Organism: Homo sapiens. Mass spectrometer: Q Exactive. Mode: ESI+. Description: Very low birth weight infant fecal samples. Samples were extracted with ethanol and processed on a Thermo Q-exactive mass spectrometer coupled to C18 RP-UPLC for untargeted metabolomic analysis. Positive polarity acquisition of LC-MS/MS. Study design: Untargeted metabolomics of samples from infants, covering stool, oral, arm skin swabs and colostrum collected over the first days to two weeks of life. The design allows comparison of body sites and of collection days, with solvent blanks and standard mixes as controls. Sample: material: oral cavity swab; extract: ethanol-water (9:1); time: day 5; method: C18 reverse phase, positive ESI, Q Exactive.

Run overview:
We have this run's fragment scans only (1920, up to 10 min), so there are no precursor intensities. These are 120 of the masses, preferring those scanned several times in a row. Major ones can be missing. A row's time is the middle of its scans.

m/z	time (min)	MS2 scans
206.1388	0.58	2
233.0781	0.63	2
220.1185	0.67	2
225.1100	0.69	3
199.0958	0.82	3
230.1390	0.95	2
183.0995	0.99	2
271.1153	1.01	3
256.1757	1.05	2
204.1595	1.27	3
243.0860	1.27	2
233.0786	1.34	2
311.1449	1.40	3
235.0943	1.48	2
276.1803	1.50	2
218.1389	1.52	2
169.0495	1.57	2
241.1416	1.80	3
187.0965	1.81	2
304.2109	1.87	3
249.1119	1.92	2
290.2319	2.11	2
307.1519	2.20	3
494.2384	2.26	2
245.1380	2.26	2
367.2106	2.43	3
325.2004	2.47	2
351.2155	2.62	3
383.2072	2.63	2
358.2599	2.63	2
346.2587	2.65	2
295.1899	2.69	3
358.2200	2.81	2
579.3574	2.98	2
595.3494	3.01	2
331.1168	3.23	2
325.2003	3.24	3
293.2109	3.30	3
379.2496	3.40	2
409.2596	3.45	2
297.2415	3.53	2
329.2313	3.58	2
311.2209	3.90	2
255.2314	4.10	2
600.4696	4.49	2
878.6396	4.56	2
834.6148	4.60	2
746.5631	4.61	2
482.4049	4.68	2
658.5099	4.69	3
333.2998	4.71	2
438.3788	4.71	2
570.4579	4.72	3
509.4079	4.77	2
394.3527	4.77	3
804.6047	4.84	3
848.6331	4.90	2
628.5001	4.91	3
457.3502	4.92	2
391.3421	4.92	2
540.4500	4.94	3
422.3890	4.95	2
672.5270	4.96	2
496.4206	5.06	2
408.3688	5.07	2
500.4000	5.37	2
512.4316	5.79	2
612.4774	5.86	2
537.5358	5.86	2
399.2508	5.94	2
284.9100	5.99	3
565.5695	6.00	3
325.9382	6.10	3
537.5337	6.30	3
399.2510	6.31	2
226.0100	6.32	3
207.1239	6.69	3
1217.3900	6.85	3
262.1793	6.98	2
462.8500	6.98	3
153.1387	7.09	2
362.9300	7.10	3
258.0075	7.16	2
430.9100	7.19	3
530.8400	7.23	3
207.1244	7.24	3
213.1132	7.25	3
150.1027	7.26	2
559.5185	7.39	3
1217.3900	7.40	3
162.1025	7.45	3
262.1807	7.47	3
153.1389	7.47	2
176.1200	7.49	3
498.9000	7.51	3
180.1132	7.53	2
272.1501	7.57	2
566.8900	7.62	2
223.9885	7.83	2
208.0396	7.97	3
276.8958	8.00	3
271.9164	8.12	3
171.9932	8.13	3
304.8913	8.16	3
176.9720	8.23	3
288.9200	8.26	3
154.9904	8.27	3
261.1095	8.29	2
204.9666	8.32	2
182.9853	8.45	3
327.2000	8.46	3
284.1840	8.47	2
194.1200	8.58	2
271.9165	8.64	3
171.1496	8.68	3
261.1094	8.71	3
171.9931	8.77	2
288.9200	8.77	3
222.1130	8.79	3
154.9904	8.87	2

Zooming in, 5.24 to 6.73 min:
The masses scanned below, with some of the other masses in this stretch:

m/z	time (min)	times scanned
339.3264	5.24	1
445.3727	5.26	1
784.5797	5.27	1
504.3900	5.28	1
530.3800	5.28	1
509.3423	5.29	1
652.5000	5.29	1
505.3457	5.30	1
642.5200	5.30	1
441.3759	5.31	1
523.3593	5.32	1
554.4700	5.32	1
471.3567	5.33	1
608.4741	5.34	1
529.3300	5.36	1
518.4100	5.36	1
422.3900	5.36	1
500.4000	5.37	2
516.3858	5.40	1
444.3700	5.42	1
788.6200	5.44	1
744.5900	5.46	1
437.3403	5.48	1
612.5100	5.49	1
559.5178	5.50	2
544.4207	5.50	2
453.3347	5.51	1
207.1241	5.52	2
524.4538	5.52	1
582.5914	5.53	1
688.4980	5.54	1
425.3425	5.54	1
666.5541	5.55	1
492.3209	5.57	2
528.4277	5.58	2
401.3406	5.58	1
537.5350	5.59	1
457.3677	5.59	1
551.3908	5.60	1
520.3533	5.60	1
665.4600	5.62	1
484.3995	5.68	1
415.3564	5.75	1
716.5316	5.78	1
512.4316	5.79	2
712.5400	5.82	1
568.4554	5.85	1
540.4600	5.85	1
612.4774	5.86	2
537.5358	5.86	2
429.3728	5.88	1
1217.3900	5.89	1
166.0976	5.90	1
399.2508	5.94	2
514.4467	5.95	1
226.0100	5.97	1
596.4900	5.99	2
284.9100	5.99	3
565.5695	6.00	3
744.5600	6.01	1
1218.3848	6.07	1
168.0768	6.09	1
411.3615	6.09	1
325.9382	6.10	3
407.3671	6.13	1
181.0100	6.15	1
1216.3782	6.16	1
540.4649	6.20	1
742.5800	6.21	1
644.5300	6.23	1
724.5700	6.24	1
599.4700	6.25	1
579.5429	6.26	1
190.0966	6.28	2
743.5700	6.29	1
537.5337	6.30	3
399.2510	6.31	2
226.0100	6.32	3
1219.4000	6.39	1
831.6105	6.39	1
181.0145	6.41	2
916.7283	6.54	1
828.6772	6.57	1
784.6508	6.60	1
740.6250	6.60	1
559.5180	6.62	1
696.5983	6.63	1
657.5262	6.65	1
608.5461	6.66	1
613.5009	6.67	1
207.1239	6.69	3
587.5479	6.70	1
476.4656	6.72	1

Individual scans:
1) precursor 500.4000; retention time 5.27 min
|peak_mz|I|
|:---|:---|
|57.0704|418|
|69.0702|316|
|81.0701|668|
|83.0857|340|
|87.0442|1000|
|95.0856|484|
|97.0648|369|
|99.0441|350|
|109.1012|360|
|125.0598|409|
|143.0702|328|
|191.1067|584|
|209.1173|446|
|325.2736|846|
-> Low-mass fragments fit 109.1012 C8H13+, 95.0856 C7H11+, 87.0442 C4H7O2+, 83.0857 C6H11+, 81.0701 C6H9+, 69.0702 C5H9+, 57.0704 C4H9+. No formula scored well. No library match.

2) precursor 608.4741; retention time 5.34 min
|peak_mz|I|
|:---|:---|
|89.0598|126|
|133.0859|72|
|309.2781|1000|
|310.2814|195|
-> Ion C32H66NO9+, likely [M+NH4]+ of C32H62O9; structure open. Likely class: Fatty Acyls.
Assigned peaks:
309.2781 C20H37O2+
Possible structures for C32H62O9 [M+NH4]+ (probability):
CCCCCCCCC=CCCCCCCCC(=O)OCCOCCOCCOCCOCCOCCOCCO (in silico), p=17%
not listed, p=83%

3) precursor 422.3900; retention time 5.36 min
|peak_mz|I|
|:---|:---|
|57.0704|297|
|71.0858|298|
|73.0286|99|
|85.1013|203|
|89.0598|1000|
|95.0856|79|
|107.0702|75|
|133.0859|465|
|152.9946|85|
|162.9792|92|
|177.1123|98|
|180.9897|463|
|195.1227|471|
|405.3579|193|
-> Low-mass fragments fit 107.0702 C4H11O3+, 95.0856 C7H11+, 89.0598 C4H9O2+, 85.1013 C6H13+, 73.0286 C3H5O2+, 71.0858 C5H11+, 57.0704 C4H9+. No formula scored well. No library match.

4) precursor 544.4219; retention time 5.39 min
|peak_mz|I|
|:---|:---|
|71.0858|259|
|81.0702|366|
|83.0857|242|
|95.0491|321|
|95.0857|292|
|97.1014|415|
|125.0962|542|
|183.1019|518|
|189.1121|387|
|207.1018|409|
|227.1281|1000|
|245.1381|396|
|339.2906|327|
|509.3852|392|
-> Ion formula probably C30H58NO7+.
Assigned peaks:
71.0858 C5H11+
81.0702 C6H9+
83.0857 C6H11+
95.0491 C6H7O+
95.0857 C7H11+
97.1014 C7H13+
125.0962 C8H13O+
183.1019 C10H15O3+
189.1121 C9H17O4+
207.1018 C12H15O3+
227.1281 C12H19O4+
245.1381 C12H21O5+
339.2906 C21H39O3+
509.3852 C30H53O6+ (H2O + NH3 lost)

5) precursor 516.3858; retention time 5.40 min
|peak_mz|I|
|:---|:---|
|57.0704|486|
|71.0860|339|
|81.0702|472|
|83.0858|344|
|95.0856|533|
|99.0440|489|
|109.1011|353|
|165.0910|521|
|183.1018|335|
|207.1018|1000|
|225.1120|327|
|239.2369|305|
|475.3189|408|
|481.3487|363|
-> Ion C28H54NO7+, likely [M+NH4]+ of C28H50O7; structure open.
Assigned peaks:
57.0704 C4H9+
71.0860 C5H11+
81.0702 C6H9+
83.0858 C6H11+
95.0856 C7H11+
99.0440 C5H7O2+
109.1011 C8H13+
165.0910 C10H13O2+
183.1018 C10H15O3+
207.1018 C12H15O3+
225.1120 C12H17O4+
239.2369 C16H31O+
481.3487 C28H49O6+ (H2O + NH3 lost)

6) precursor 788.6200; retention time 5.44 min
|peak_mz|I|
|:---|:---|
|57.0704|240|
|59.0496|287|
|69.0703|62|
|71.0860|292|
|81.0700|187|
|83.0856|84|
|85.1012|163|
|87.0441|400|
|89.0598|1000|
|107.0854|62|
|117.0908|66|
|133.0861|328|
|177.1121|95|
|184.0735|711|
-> Lipid: PC 36:1 (C44H86NO8P, [M+H]+).
Assigned peaks:
57.0704 C4H9+
59.0496 C3H7O+
69.0703 C5H9+
71.0860 C5H11+
81.0700 C6H9+
83.0856 C6H11+
85.1012 C6H13+
87.0441 C4H7O2+
107.0854 C8H11+
117.0908 C6H13O2+
184.0735 C5H15NO4P+

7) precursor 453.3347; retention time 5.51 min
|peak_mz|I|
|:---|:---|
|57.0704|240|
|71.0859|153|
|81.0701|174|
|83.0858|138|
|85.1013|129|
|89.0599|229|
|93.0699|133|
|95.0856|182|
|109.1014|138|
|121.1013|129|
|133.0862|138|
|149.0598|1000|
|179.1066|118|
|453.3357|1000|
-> Composition C30H45O3+; not identified further. This scan alone may not settle the call.
Assigned peaks:
57.0704 C4H9+
71.0859 C5H11+
81.0701 C6H9+
83.0858 C6H11+
85.1013 C6H13+
93.0699 C7H9+
95.0856 C7H11+
109.1014 C8H13+
121.1013 C9H13+
149.0598 C9H9O2+
179.1066 C11H15O2+
453.3357 C30H45O3+ (precursor)

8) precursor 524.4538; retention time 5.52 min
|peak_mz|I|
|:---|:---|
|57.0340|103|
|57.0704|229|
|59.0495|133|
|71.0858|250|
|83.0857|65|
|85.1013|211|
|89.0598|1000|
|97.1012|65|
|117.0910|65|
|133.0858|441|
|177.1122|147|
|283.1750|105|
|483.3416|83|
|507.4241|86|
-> Ion C28H62NO7+, likely [M+NH4]+ of C28H58O7; structure open. Likely class: Organooxygen compounds.
Assigned peaks:
57.0340 C3H5O+
57.0704 C4H9+
59.0495 C3H7O+
71.0858 C5H11+
83.0857 C6H11+
85.1013 C6H13+
97.1012 C7H13+
117.0910 C6H13O2+
283.1750 C12H27O7+
507.4241 C28H59O7+ (NH3 lost)
Possible structures for C28H58O7 [M+NH4]+ (probability):
CCCCCCCCCCCCCCCCOCCOCCOCCOCCOCCOCCO, p=49%
not listed, p=51%

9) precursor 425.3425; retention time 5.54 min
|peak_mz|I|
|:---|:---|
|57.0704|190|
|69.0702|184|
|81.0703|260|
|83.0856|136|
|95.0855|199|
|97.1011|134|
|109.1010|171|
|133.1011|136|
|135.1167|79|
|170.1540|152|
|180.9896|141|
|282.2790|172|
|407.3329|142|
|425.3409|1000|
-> Ion formula probably C29H45O2+.
Assigned peaks:
57.0704 C4H9+
69.0702 C5H9+
81.0703 C6H9+
83.0856 C6H11+
95.0855 C7H11+
97.1011 C7H13+
109.1010 C8H13+
133.1011 C10H13+
135.1167 C10H15+
407.3329 C29H43O+ (H2O lost)
425.3409 C29H45O2+ (precursor)

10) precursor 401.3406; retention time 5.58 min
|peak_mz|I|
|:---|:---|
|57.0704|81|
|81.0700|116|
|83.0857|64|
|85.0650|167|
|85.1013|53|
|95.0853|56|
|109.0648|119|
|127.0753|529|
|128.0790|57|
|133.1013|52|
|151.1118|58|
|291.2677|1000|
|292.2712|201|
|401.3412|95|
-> Ion formula probably C27H45O2+.
Assigned peaks:
57.0704 C4H9+
81.0700 C6H9+
83.0857 C6H11+
85.0650 C5H9O+
85.1013 C6H13+
95.0853 C7H11+
109.0648 C7H9O+
127.0753 C7H11O2+
133.1013 C10H13+
151.1118 C10H15O+
291.2677 C20H35O+ (C7H10O lost)
401.3412 C27H45O2+ (precursor)

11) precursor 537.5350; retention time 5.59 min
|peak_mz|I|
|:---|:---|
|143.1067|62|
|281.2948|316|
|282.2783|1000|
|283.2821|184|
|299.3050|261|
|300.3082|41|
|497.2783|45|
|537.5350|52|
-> Tentatively N-[2-(hexadecanoylamino)ethyl]hexadecanamide, CCCCCCCCCCCCCCCC(=O)NCCNC(=O)CCCCCCCCCCCCCCC or a related isomer (C34H68N2O2, [M+H]+). Likely class: Fatty Acyls.
Assigned peaks:
143.1067 C8H15O2+
281.2948 C18H37N2+
282.2783 C18H36NO+
299.3050 C18H39N2O+
537.5350 C34H69N2O2+ (precursor)

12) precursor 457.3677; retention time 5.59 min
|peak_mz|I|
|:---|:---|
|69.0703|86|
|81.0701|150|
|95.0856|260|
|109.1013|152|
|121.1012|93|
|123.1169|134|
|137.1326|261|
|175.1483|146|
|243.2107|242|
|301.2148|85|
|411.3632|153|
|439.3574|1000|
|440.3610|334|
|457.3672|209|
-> Ion C30H49O3+, likely [M+H]+ of C30H48O3; structure open.
Assigned peaks:
69.0703 C5H9+
81.0701 C6H9+
95.0856 C7H11+
109.1013 C8H13+
121.1012 C9H13+
123.1169 C9H15+
137.1326 C10H17+
175.1483 C13H19+
243.2107 C18H27+
301.2148 C20H29O2+ (C10H20O lost)
411.3632 C29H47O+ (CH2O2 lost)
439.3574 C30H47O2+ (H2O lost)
457.3672 C30H49O3+ (precursor)

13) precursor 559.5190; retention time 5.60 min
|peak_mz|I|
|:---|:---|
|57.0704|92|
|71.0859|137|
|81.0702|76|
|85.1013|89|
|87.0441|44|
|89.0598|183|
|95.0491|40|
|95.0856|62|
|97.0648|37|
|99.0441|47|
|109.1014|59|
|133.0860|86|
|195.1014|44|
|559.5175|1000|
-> Ion formula probably C34H68N2NaO2+. This ion alone may not settle the call.
Assigned peaks:
57.0704 C4H9+
71.0859 C5H11+
81.0702 C6H9+
85.1013 C6H13+
87.0441 C4H7O2+
95.0491 C6H7O+
95.0856 C7H11+
97.0648 C6H9O+
99.0441 C5H7O2+
109.1014 C8H13+
559.5175 C34H68N2NaO2+ (precursor)

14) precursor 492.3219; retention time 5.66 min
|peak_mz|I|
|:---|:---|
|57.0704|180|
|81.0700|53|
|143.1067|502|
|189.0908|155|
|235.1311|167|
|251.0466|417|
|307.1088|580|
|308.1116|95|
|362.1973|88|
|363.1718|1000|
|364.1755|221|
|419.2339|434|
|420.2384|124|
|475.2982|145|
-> Ion formula probably C28H47NO4P+.
Assigned peaks:
57.0704 C4H9+
81.0700 C6H9+
251.0466 C12H12O4P+
307.1088 C16H20O4P+ (C12H27N lost)
363.1718 C20H28O4P+ (C8H19N lost)
419.2339 C24H36O4P+ (C4H11N lost)
475.2982 C28H44O4P+ (NH3 lost)
Possible structures for C28H43O4P [M+NH4]+ (probability):
bis(2,4-ditert-butylphenyl) hydrogen phosphate, CC(C)(C)c1ccc(OP(=O)(O)Oc2ccc(C(C)(C)C)cc2C(C)(C)C)c(C(C)(C)C)c1, p=34%
not listed, p=66%

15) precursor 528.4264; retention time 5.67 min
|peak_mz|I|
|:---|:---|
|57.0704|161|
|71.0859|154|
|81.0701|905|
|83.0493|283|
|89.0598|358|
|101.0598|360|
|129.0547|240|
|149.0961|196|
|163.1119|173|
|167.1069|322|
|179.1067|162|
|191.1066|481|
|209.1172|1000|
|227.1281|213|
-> Ion C30H58NO6+, likely [M+NH4]+ of C30H54O6; structure open.
Assigned peaks:
57.0704 C4H9+
71.0859 C5H11+
81.0701 C6H9+
83.0493 C5H7O+
101.0598 C5H9O2+
129.0547 C6H9O3+
149.0961 C10H13O+
163.1119 C11H15O+
167.1069 C10H15O2+
179.1067 C11H15O2+
191.1066 C12H15O2+
209.1172 C12H17O3+
227.1281 C12H19O4+

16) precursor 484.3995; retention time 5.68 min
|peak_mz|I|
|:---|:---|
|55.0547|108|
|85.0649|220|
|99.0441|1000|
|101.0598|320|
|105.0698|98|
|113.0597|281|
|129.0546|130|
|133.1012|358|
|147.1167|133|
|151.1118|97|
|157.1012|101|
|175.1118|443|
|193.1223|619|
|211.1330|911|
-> Ion C28H54NO5+, likely [M+NH4]+ of C28H50O5; structure open.
Assigned peaks:
55.0547 C4H7+
85.0649 C5H9O+
99.0441 C5H7O2+
101.0598 C5H9O2+
105.0698 C8H9+
113.0597 C6H9O2+
129.0546 C6H9O3+
133.1012 C10H13+
147.1167 C11H15+
151.1118 C10H15O+
157.1012 C12H13+
175.1118 C12H15O+
193.1223 C12H17O2+
211.1330 C12H19O3+

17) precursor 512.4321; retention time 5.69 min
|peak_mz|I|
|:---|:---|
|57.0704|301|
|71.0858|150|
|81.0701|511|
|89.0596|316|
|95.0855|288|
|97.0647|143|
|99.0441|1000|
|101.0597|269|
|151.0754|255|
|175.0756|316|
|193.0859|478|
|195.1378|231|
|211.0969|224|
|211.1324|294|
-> Ion C30H58NO5+, likely [M+NH4]+ of C30H54O5; structure open. This scan alone may not settle the call.
Assigned peaks:
57.0704 C4H9+
71.0858 C5H11+
81.0701 C6H9+
95.0855 C7H11+
97.0647 C6H9O+
99.0441 C5H7O2+
101.0597 C5H9O2+
151.0754 C9H11O2+
175.0756 C11H11O2+
193.0859 C11H13O3+
195.1378 C12H19O2+
211.0969 C11H15O4+
211.1324 C12H19O3+

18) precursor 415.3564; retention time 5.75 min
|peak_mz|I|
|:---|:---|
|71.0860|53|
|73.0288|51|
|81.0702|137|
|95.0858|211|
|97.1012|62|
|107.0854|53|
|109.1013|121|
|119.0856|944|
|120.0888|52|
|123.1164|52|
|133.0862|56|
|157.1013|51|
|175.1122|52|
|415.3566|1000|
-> Composition C28H47O2+; not identified further.
Assigned peaks:
71.0860 C5H11+
73.0288 C3H5O2+
81.0702 C6H9+
95.0858 C7H11+
97.1012 C7H13+
107.0854 C8H11+
109.1013 C8H13+
119.0856 C9H11+
123.1164 C9H15+
157.1013 C12H13+
175.1122 C12H15O+
415.3566 C28H47O2+ (precursor)

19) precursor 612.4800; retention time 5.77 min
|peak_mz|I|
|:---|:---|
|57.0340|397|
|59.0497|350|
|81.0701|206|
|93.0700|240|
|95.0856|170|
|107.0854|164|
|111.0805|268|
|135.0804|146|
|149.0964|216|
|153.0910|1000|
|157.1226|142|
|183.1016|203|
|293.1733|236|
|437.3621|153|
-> Ion C35H66NO7+, likely [M+NH4]+ of C35H62O7; structure open. This scan alone may not settle the call.
Assigned peaks:
57.0340 C3H5O+
59.0497 C3H7O+
81.0701 C6H9+
93.0700 C7H9+
95.0856 C7H11+
107.0854 C8H11+
111.0805 C7H11O+
135.0804 C9H11O+
149.0964 C10H13O+
153.0910 C9H13O2+
157.1226 C9H17O2+
183.1016 C10H15O3+
293.1733 C17H25O4+
437.3621 C27H49O4+ (C8H17NO3 lost)

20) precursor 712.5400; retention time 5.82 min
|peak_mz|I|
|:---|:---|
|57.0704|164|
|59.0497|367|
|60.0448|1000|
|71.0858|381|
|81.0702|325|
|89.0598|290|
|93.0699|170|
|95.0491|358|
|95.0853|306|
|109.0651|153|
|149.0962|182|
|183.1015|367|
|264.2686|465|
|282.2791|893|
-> Tentatively the lipid HexCer 34:3;O3 (C40H73NO9, [M+H]+). This scan alone may not settle the call.
Assigned peaks:
57.0704 C4H9+
59.0497 C3H7O+
60.0448 C2H6NO+
71.0858 C5H11+
81.0702 C6H9+
93.0699 C7H9+
95.0491 C6H7O+
95.0853 C7H11+
109.0651 C7H9O+
149.0962 C10H13O+
183.1015 C10H15O3+
264.2686 C18H34N+
282.2791 C18H36NO+

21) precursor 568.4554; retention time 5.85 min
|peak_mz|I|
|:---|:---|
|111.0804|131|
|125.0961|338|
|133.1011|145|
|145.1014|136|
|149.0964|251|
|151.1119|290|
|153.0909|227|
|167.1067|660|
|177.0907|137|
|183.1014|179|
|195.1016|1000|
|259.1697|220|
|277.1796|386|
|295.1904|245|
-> Ion C33H62NO6+, likely [M+NH4]+ of C33H58O6; structure open.
Assigned peaks:
111.0804 C7H11O+
125.0961 C8H13O+
133.1011 C10H13+
145.1014 C11H13+
149.0964 C10H13O+
151.1119 C10H15O+
153.0909 C9H13O2+
167.1067 C10H15O2+
177.0907 C11H13O2+
183.1014 C10H15O3+
195.1016 C11H15O3+
259.1697 C17H23O2+
277.1796 C17H25O3+
295.1904 C17H27O4+

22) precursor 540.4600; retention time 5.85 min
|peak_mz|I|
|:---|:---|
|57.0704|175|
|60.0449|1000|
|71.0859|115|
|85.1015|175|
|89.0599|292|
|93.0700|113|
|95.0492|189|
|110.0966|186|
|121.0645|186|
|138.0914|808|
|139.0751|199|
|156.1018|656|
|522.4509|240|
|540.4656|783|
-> Ion formula probably C32H62NO5+. This ion alone may not settle the call.
Assigned peaks:
57.0704 C4H9+
71.0859 C5H11+
85.1015 C6H13+
93.0700 C7H9+
95.0492 C6H7O+
121.0645 C8H9O+
139.0751 C8H11O2+
156.1018 C8H14NO2+
522.4509 C32H60NO4+ (H2O lost)
540.4656 C32H62NO5+ (precursor)

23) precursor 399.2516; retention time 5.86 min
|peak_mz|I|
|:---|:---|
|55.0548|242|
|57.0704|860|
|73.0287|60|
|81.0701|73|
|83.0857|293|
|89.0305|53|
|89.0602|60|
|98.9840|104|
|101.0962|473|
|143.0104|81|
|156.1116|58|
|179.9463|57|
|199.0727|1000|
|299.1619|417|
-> C18H39O7P, seen as [M+H]+; assigned to Tri(butoxyethyl)phosphate, CCCCOCCOP(=O)(OCCOCCCC)OCCOCCCC. Likely class: Organic phosphoric acids and derivatives.
Assigned peaks:
55.0548 C4H7+
57.0704 C4H9+ (piece *CCCC)
73.0287 C3H5O2+
81.0701 C6H9+
83.0857 C6H11+
89.0602 C4H9O2+
98.9840 H4O4P+
101.0962 C6H13O+ (piece *CCOCCCC)
143.0104 C2H8O5P+
199.0727 C6H16O5P+
299.1619 C12H28O6P+ (piece *OP(=O)(OCCOCCCC)OCCOCCCC)
Possible structures for C18H39O7P [M+H]+ (probability):
Tri(butoxyethyl)phosphate, CCCCOCCOP(=O)(OCCOCCCC)OCCOCCCC, p=96%
not listed, p=4%

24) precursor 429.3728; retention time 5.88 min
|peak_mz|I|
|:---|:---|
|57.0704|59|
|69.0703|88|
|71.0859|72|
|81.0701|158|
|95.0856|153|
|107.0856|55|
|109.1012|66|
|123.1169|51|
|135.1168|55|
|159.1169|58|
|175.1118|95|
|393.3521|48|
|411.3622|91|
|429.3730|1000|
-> Level 3: related to the [M+H-H2O]+ ion of cholestan-6-oxo-3,5-diol (LMST01010126), CC(C)CCCC(C)C1CCC2C3CC(=O)C4(O)CC(O)CCC4(C)C3CCC12C, with +C2H4 (+28.0313 Da). That gives C29H49O2+. The formula is firmer than the structure.
Assigned peaks:
57.0704 C4H9+
69.0703 C5H9+
71.0859 C5H11+
81.0701 C6H9+
95.0856 C7H11+
107.0856 C8H11+
109.1012 C8H13+
123.1169 C9H15+
135.1168 C10H15+
159.1169 C12H15+
175.1118 C12H15O+
393.3521 C29H45+ (2 H2O lost)
411.3622 C29H47O+ (H2O lost)
429.3730 C29H49O2+ (precursor)

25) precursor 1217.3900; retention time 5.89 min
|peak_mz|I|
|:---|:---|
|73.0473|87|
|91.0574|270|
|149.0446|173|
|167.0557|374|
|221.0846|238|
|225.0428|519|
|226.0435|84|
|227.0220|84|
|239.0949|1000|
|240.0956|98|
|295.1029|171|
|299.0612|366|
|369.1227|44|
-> Likely siloxane background ion.

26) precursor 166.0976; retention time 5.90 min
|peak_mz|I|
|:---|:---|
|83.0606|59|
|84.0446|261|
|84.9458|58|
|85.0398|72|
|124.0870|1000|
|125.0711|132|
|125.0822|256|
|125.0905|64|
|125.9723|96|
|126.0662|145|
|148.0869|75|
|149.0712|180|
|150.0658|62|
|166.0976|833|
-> Composition C8H12N3O+; not identified further.
Assigned peaks:
83.0606 C4H7N2+ (C4H5NO lost)
84.0446 C4H6NO+ (C4H6N2 lost)
85.0398 C3H5N2O+ (C5H7N lost)
124.0870 C6H10N3+ (C2H2O lost)
125.0711 C6H9N2O+ (C2H3N lost)
126.0662 C5H8N3O+ (C3H4 lost)
148.0869 C8H10N3+ (H2O lost)
149.0712 C8H9N2O+ (NH3 lost)
150.0658 C7H8N3O+ (CH4 lost)
166.0976 C8H12N3O+ (precursor)

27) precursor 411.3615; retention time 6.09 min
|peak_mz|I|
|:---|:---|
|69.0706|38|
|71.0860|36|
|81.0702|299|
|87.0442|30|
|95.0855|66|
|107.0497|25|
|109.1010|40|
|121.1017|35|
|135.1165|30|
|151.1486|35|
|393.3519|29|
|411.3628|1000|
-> Composition C29H47O+; not identified further. Likely class: Steroids and steroid derivatives.
Assigned peaks:
69.0706 C5H9+
71.0860 C5H11+
81.0702 C6H9+
95.0855 C7H11+
107.0497 C7H7O+
109.1010 C8H13+
121.1017 C9H13+
135.1165 C10H15+
151.1486 C11H19+
393.3519 C29H45+ (H2O lost)
411.3628 C29H47O+ (precursor)

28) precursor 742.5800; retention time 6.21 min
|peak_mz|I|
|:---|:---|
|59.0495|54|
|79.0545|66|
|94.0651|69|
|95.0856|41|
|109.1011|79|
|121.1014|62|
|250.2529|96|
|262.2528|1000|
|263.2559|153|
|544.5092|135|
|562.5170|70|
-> Lipid HexCer 36:2;O3 (C42H79NO9, [M+H]+); chains and positions are not fixed.
Assigned peaks:
59.0495 C3H7O+
79.0545 C6H7+
94.0651 C6H8N+
95.0856 C7H11+
109.1011 C8H13+
121.1014 C9H13+
250.2529 C17H32N+
262.2528 C18H32N+
544.5092 C36H66NO2+ (C6H14O7 lost)
562.5170 C36H68NO3+ (C6H12O6 lost)

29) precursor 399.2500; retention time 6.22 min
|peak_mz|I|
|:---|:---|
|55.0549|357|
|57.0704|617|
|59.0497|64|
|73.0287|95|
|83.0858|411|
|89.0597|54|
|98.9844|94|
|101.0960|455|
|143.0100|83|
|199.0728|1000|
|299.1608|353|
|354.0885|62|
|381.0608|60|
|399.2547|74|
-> C18H39O7P, seen as [M+H]+; assigned to Tri(butoxyethyl)phosphate, CCCCOCCOP(=O)(OCCOCCCC)OCCOCCCC. Likely class: Organic phosphoric acids and derivatives.
Assigned peaks:
55.0549 C4H7+
57.0704 C4H9+ (piece *CCCC)
59.0497 C3H7O+
73.0287 C3H5O2+
83.0858 C6H11+
89.0597 C4H9O2+
98.9844 H4O4P+
101.0960 C6H13O+ (piece *CCOCCCC)
143.0100 C2H8O5P+
199.0728 C6H16O5P+
299.1608 C12H28O6P+ (piece *OP(=O)(OCCOCCCC)OCCOCCCC)
399.2547 C18H40O7P+ (precursor)
Possible structures for C18H39O7P [M+H]+ (probability):
Tri(butoxyethyl)phosphate, CCCCOCCOP(=O)(OCCOCCCC)OCCOCCCC, p=96%
not listed, p=4%

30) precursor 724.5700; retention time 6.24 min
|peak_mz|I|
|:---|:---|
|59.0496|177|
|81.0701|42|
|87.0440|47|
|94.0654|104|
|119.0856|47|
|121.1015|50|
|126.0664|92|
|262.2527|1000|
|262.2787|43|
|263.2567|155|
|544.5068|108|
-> Appears at about the same time as scan 28, and together they fit one molecule, C42H79NO9, as [M+H]+ there and [M+H-H2O]+ here. Without that clue: Level 3: C42H77NO8 | [M+H]+ | HexCer 18:2;O2/18:1 or isomer.
Assigned peaks:
94.0654 C6H8N+
119.0856 C9H11+
121.1015 C9H13+
262.2527 C18H32N+
544.5068 C36H66NO2+ (C6H12O6 lost)

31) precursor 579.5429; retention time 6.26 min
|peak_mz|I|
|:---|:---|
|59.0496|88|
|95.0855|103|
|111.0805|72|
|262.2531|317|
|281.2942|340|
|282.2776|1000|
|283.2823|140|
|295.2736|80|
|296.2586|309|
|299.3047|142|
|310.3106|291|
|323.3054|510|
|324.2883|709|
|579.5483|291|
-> Ion C36H71N2O3+, likely [M+H]+ of C36H70N2O3; structure open. Likely class: Fatty Acyls.
Assigned peaks:
59.0496 C3H7O+
95.0855 C7H11+
111.0805 C7H11O+
262.2531 C18H32N+
281.2942 C18H37N2+
282.2776 C18H36NO+
295.2736 C18H35N2O+
296.2586 C18H34NO2+
299.3047 C18H39N2O+
310.3106 C20H40NO+
323.3054 C20H39N2O+
324.2883 C20H38NO2+
579.5483 C36H71N2O3+ (precursor)
Possible structures for C36H70N2O3 [M+H]+ (probability):
CCCCCCCCCCCCCCCC(=O)NCCN(C(C)=O)C(=O)CCCCCCCCCCCCCCC (in silico), p=22%
not listed, p=78%

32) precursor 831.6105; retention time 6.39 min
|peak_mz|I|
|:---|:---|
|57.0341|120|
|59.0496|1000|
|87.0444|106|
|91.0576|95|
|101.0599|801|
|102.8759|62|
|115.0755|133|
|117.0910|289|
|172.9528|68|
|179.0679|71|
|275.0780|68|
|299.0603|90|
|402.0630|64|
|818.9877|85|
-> Low-mass fragments fit 87.0444 C4H7O2+, 59.0496 C3H7O+, 57.0341 C3H5O+. No formula scored well. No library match.

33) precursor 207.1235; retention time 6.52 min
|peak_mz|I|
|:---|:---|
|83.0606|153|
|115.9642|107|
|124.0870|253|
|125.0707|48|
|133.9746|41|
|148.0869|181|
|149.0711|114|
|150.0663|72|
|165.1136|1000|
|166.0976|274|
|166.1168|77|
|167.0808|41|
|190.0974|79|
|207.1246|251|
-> Ion C10H15N4O+, likely [M+H]+ of C10H14N4O; structure open.
Assigned peaks:
83.0606 C4H7N2+ (C6H8N2O lost)
124.0870 C6H10N3+ (C4H5NO lost)
125.0707 C6H9N2O+ (C4H6N2 lost)
148.0869 C8H10N3+ (C2H5NO lost)
149.0711 C8H9N2O+ (C2H6N2 lost)
150.0663 C7H8N3O+ (C3H7N lost)
165.1136 C8H13N4+ (C2H2O lost)
166.0976 C8H12N3O+ (C2H3N lost)
190.0974 C10H12N3O+ (NH3 lost)
207.1246 C10H15N4O+ (precursor)

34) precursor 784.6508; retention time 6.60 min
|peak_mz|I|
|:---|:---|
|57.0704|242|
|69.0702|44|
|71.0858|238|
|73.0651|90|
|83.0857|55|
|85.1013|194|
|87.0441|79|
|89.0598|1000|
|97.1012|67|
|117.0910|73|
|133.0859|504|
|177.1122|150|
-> Ion C42H90NO11+, likely [M+NH4]+ of C42H86O11; structure open.
Assigned peaks:
57.0704 C4H9+
69.0702 C5H9+
71.0858 C5H11+
73.0651 C4H9O+
83.0857 C6H11+
85.1013 C6H13+
87.0441 C4H7O2+
97.1012 C7H13+
117.0910 C6H13O2+
Possible structures for C42H86O11 [M+NH4]+ (probability):
CCCCCCCCCCCCCCCCCCCCCCOCCOCCOCCOCCOCCOCCOCCOCCOCCOCCO, p=43%
CCCCCCCCCCCCCCCCCCCCOCC(C)OCC(C)OCCOCCOCCOCCOCCOCCOCCOCCO (in silico), p=3%
not listed, p=54%

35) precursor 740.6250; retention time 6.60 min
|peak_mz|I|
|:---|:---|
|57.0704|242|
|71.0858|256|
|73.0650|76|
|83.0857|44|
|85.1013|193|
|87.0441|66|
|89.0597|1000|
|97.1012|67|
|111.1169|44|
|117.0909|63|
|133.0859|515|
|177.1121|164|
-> Ion C40H86NO10+, likely [M+NH4]+ of C40H82O10; structure open.
Assigned peaks:
57.0704 C4H9+
71.0858 C5H11+
73.0650 C4H9O+
83.0857 C6H11+
85.1013 C6H13+
87.0441 C4H7O2+
97.1012 C7H13+
111.1169 C8H15+
117.0909 C6H13O2+
Possible structures for C40H82O10 [M+NH4]+ (probability):
CCCCCCCCCCCCCCCCCCCCCCOCCOCCOCCOCCOCCOCCOCCOCCOCCO (in silico), p=16%
not listed, p=84%

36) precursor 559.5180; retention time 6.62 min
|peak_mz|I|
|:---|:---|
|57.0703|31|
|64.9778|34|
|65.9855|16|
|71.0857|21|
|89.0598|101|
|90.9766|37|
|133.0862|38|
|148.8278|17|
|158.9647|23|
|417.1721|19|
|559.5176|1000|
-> Ion C34H68N2NaO2+, likely [M+Na]+ of C34H68N2O2; structure open. This ion alone may not settle the call.
Assigned peaks:
57.0703 C4H9+
71.0857 C5H11+
559.5176 C34H68N2NaO2+ (precursor)

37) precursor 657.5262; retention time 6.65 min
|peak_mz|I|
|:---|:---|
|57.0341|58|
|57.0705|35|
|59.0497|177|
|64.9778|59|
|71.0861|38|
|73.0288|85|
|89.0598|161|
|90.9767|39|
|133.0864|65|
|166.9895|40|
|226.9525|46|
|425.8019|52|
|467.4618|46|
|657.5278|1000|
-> Ion C36H74NaO8+, likely [M+Na]+ of C36H74O8; structure open. This ion alone may not settle the call.
Assigned peaks:
57.0341 C3H5O+
57.0705 C4H9+
59.0497 C3H7O+
71.0861 C5H11+
73.0288 C3H5O2+
467.4618 C34H59+
657.5278 C36H74NaO8+ (precursor)

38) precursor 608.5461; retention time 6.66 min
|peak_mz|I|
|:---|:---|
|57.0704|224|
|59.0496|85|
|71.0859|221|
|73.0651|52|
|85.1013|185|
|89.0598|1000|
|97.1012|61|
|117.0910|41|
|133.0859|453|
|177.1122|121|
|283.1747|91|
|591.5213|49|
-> Ion C34H74NO7+, likely [M+NH4]+ of C34H70O7; structure open.
Assigned peaks:
57.0704 C4H9+
59.0496 C3H7O+
71.0859 C5H11+
73.0651 C4H9O+
85.1013 C6H13+
97.1012 C7H13+
117.0910 C6H13O2+
283.1747 C12H27O7+
591.5213 C34H71O7+ (NH3 lost)
Possible structures for C34H70O7 [M+NH4]+ (probability):
CCCCCCCCCCCCCCCCCCCCCCOCCOCCOCCOCCOCCOCCO (in silico), p=15%
CCCCCCCCCCCCCCCCCCCCCOCC(C)OCCOCCOCCOCCOCCO (in silico), p=3%
CCCCCCCCCCCCCCCCCCCCOCC(C)OCC(C)OCCOCCOCCOCCO (in silico), p=3%
not listed, p=79%

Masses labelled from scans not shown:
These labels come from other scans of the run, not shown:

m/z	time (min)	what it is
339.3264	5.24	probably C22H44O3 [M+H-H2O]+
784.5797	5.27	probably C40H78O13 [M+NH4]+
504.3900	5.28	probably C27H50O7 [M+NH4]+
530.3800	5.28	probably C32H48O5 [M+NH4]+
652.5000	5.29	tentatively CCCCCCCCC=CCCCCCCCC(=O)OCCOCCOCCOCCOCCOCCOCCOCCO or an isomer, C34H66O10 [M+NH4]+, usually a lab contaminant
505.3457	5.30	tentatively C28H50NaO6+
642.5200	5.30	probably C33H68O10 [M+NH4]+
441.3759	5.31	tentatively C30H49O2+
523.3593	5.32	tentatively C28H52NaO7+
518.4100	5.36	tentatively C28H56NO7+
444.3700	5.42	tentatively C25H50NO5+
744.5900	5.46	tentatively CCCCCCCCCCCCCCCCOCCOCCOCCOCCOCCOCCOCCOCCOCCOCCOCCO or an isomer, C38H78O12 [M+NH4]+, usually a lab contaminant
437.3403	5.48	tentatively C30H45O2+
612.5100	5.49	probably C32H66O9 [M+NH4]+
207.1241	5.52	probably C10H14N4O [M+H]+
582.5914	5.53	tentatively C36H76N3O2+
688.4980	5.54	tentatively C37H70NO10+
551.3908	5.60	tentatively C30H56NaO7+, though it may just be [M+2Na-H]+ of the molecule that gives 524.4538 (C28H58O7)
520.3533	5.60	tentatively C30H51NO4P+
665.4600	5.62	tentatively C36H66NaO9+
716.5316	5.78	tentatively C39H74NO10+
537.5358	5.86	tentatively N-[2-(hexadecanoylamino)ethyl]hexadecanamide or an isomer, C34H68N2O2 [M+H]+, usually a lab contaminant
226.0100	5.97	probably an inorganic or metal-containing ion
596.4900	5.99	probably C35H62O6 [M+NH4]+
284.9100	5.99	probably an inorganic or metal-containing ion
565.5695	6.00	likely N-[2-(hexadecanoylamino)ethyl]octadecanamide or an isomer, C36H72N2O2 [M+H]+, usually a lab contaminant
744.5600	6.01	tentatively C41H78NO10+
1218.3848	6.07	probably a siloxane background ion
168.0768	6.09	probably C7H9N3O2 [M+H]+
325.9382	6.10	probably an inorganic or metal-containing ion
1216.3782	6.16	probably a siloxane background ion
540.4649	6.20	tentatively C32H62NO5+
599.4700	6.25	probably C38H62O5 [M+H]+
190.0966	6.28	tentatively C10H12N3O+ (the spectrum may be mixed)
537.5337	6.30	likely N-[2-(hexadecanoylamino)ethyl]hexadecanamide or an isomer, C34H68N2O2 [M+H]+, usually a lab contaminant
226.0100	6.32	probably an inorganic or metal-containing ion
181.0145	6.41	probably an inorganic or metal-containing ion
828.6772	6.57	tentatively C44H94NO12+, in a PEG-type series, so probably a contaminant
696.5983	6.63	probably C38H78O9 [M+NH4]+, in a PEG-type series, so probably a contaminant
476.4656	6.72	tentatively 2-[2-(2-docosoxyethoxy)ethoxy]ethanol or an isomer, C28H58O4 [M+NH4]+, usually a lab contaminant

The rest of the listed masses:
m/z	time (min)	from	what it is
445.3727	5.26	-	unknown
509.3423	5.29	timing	probably [M+Na]+ of the molecule that gives 504.3900 (C27H50O7)
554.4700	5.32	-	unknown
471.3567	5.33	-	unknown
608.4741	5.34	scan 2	probably C32H62O9 [M+NH4]+
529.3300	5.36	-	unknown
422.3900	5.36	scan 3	unknown
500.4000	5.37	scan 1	unknown
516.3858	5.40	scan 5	probably C28H50O7 [M+NH4]+
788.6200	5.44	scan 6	PC 36:1, C44H86NO8P [M+H]+
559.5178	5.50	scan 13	tentatively C34H68N2NaO2+
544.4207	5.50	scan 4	tentatively C30H58NO7+
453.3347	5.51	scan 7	probably C30H45O3+
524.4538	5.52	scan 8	probably C28H58O7 [M+NH4]+
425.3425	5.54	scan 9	tentatively C29H45O2+
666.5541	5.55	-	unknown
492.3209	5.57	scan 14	tentatively C28H47NO4P+
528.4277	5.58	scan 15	probably C30H54O6 [M+NH4]+
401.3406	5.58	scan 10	tentatively C27H45O2+
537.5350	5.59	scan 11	tentatively N-[2-(hexadecanoylamino)ethyl]hexadecanamide or an isomer, C34H68N2O2 [M+H]+, usually a lab contaminant
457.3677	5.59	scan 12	probably C30H48O3 [M+H]+
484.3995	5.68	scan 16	probably C28H50O5 [M+NH4]+
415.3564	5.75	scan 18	C28H47O2+
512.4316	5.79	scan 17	probably C30H54O5 [M+NH4]+
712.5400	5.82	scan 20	tentatively HexCer 34:3;O3, C40H73NO9 [M+H]+
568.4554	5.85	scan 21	probably C33H58O6 [M+NH4]+
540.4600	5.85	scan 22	tentatively C32H62NO5+
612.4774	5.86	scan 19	probably C35H62O7 [M+NH4]+
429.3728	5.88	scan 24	C29H49O2+
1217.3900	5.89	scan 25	probably a siloxane background ion
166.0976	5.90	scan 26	C8H12N3O+
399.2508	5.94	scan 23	Tri(butoxyethyl)phosphate, C18H39O7P [M+H]+, usually a lab contaminant
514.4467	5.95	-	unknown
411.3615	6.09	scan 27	C29H47O+
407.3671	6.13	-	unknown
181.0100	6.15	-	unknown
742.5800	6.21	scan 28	HexCer 36:2;O3, C42H79NO9 [M+H]+
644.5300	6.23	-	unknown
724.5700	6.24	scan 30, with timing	tentatively HexCer 18:2;O2/18:1 or an isomer, C42H77NO8 [M+H]+, though it may just be [M+H-H2O]+ of the molecule that gives 742.5800 (HexCer 36:2;O3)
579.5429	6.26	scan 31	probably C36H70N2O3 [M+H]+
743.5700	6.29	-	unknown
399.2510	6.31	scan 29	Tri(butoxyethyl)phosphate, C18H39O7P [M+H]+, usually a lab contaminant
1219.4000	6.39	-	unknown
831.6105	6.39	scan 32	unknown
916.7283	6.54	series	probably an ethoxylated polymer, one of a series 44.026 Da apart in neutral mass
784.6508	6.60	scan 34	probably C42H86O11 [M+NH4]+, in a PEG-type series, so probably a contaminant
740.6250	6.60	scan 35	probably C40H82O10 [M+NH4]+, in a PEG-type series, so probably a contaminant
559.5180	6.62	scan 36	probably C34H68N2O2 [M+Na]+
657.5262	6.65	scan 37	probably C36H74O8 [M+Na]+
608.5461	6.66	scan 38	probably C34H70O7 [M+NH4]+, in a PEG-type series, so probably a contaminant
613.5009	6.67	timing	probably [M+Na]+ of the molecule that gives 608.5461 (C34H70O7), in a PEG-type series, so probably a contaminant
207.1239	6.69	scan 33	probably C10H14N4O [M+H]+
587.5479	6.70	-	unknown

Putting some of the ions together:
- At 5.28 min, 2 masses probably come from one molecule, C27H50O7: 504.3900 [M+NH4]+ and 509.3423 [M+Na]+.
- At 6.66 min, 2 masses probably come from one molecule, C34H70O7, in a PEG-type series, so probably a contaminant: 608.5461 [M+NH4]+ and 613.5009 [M+Na]+.